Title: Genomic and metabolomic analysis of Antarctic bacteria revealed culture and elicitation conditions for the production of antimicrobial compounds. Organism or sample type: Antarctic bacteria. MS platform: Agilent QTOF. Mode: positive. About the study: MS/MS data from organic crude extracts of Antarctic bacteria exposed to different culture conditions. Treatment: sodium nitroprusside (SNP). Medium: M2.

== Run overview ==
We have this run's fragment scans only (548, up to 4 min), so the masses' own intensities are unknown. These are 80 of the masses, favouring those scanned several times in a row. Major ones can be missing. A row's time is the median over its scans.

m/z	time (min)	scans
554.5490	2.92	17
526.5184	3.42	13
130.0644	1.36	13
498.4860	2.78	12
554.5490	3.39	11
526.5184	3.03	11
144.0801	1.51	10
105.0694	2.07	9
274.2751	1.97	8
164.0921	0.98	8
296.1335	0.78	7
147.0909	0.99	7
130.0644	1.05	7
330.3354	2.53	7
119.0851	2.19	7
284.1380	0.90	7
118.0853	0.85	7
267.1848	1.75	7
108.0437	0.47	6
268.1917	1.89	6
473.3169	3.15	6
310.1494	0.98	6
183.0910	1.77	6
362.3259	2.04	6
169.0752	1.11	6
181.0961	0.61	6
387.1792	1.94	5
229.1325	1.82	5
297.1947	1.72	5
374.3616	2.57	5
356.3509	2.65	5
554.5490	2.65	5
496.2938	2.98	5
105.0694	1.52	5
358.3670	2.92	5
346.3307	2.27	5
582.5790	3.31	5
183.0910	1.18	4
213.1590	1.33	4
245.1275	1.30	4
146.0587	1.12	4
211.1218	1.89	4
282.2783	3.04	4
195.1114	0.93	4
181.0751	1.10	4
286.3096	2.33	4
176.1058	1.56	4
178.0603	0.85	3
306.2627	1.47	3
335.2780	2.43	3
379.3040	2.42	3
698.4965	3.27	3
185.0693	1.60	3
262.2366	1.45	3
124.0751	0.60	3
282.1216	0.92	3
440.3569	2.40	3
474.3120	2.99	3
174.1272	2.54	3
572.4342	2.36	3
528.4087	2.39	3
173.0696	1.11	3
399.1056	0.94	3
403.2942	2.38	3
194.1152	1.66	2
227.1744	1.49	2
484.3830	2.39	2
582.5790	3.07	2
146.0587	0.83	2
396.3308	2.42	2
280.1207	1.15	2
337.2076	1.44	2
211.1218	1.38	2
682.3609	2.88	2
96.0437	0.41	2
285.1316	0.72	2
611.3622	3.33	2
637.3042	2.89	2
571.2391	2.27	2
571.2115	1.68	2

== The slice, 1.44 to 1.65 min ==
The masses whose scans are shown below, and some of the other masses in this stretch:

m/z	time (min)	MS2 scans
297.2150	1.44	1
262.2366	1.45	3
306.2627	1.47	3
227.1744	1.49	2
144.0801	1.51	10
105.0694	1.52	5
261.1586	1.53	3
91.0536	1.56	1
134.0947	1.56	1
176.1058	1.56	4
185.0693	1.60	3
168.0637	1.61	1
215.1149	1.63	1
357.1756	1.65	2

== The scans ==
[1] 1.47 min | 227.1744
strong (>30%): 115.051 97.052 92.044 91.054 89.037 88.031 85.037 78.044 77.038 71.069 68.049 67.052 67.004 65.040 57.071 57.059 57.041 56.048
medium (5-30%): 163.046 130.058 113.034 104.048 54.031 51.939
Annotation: Best ion formula, uncertain: C12H23N2O2+. This scan alone may not settle the call.
Possible structures for C12H22N2O2 [M+H]+ (probability):
- 1-N,2-N-bis(prop-2-enoxy)cyclohexane-1,2-diamine, C=CCONC1CCCCC1NOCC=C (10%)
- CC(=NOCC(O)CNC(C)(C)C)C1C=C1 (in silico) (8%)
- none of these (82%)

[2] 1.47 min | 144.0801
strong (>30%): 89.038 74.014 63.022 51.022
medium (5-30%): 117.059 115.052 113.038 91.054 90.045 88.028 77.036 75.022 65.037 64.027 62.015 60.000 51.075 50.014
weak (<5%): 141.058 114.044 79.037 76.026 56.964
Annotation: [M+H]+ of C10H9N. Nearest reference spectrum 2-Methylquinoline, c12ccccc1nc(C)cc2; the fit is partial, so an isomer is as likely. Compound class: Organoheterocyclic compounds > Quinolines and derivatives.

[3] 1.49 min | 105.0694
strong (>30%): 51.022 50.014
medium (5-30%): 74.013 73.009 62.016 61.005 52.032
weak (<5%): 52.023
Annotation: Composition C8H9+; not identified further.

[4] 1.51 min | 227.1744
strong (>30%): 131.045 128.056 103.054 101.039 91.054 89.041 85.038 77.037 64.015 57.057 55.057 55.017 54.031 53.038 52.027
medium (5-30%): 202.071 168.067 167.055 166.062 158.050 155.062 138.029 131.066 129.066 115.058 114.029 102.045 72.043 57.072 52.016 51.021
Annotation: Best ion formula, uncertain: C12H23N2O2+. This scan alone may not settle the call.
Possible structures for C12H22N2O2 [M+H]+ (probability):
- 1-N,2-N-bis(prop-2-enoxy)cyclohexane-1,2-diamine, C=CCONC1CCCCC1NOCC=C (10%)
- CC(=NOCC(O)CNC(C)(C)C)C1C=C1 (in silico) (8%)
- none of these (82%)

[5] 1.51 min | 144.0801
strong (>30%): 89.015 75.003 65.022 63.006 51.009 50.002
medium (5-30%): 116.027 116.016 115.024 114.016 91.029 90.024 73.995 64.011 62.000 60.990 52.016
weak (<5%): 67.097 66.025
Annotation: Composition C10H10N+; not identified further. This scan alone may not settle the call. Some main peaks are unassigned, so the spectrum may be mixed.

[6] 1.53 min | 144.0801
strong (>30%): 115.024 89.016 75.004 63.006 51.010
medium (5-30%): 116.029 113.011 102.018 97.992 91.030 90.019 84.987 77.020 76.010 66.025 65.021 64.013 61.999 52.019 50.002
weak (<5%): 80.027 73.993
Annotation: Composition C10H10N+; not identified further. This scan alone may not settle the call. Some main peaks are unassigned, so the spectrum may be mixed.

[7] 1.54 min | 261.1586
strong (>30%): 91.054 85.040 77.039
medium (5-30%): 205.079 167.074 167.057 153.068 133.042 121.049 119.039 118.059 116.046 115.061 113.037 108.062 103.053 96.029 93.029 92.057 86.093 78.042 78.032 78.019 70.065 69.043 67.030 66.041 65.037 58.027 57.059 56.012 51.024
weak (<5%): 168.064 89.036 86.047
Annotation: Best ion formula, uncertain: C15H21N2O2+.

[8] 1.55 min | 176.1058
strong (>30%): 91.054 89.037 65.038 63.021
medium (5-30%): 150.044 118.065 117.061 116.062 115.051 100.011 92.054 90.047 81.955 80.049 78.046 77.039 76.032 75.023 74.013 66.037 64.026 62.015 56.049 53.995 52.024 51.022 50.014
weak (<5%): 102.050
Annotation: C11H14NO+; most likely C11H13NO as [M+H]+. No structure assigned.

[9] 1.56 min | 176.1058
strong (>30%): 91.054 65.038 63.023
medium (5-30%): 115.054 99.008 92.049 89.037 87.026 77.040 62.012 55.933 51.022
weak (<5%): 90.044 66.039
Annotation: C11H14NO+; most likely C11H13NO as [M+H]+. No structure assigned.

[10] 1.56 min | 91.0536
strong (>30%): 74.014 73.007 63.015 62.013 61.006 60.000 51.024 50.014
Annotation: Best ion formula, uncertain: C7H7+.

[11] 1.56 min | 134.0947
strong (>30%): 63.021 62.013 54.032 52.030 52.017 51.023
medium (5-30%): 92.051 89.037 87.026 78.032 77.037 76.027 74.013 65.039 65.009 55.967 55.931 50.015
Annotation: Small ions: 65.039 C5H5+, 54.032 C3H4N+, 52.017 C3H2N+.

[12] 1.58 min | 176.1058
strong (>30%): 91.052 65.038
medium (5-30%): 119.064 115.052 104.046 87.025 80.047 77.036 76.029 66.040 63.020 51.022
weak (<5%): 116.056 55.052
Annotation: Best ion formula, uncertain: C11H14NO+. This ion alone may not settle the call.

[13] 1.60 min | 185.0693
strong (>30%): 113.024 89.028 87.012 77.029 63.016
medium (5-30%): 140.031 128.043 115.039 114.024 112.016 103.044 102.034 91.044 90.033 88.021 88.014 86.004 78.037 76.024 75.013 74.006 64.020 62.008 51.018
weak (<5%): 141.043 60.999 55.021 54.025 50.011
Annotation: Composition C11H9N2O+; not identified further. This scan alone may not settle the call. Some main peaks are unassigned, so the spectrum may be mixed.

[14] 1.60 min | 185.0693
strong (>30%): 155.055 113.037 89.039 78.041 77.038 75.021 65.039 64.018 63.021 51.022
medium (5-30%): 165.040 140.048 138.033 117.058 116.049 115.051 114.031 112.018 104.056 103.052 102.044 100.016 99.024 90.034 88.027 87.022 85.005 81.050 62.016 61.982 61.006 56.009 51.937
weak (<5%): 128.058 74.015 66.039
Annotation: Precursor loses CH3NO to 140.048. C11H9N2O+; most likely C11H8N2O as [M+H]+. No structure assigned.

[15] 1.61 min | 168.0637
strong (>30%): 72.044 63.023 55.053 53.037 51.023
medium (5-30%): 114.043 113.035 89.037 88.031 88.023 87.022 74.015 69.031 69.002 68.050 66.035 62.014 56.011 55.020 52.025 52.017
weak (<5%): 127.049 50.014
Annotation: C8H10NO3+; most likely C8H9NO3 as [M+H]+. No structure assigned. This scan alone may not settle the call.

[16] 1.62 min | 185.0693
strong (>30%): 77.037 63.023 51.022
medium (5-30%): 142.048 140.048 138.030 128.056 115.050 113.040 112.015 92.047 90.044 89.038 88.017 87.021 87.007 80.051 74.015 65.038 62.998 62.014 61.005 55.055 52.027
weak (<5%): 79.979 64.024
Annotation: C11H9N2O+; most likely C11H8N2O as [M+H]+. No structure assigned.

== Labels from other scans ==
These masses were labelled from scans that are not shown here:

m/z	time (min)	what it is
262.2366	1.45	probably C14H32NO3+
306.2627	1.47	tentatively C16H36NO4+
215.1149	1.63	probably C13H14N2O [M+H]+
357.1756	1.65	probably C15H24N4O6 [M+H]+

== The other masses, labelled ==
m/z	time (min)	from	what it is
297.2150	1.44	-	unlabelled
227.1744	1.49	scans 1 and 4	tentatively C12H23N2O2+
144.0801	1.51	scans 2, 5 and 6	tentatively 2-Methylquinoline or an isomer, C10H9N [M+H]+
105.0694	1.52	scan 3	C8H9+
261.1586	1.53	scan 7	tentatively C15H21N2O2+
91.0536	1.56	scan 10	tentatively C7H7+
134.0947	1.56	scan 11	unlabelled
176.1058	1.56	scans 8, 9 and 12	probably C11H13NO [M+H]+
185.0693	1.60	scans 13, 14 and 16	probably C11H8N2O [M+H]+
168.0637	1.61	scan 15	probably C8H9NO3 [M+H]+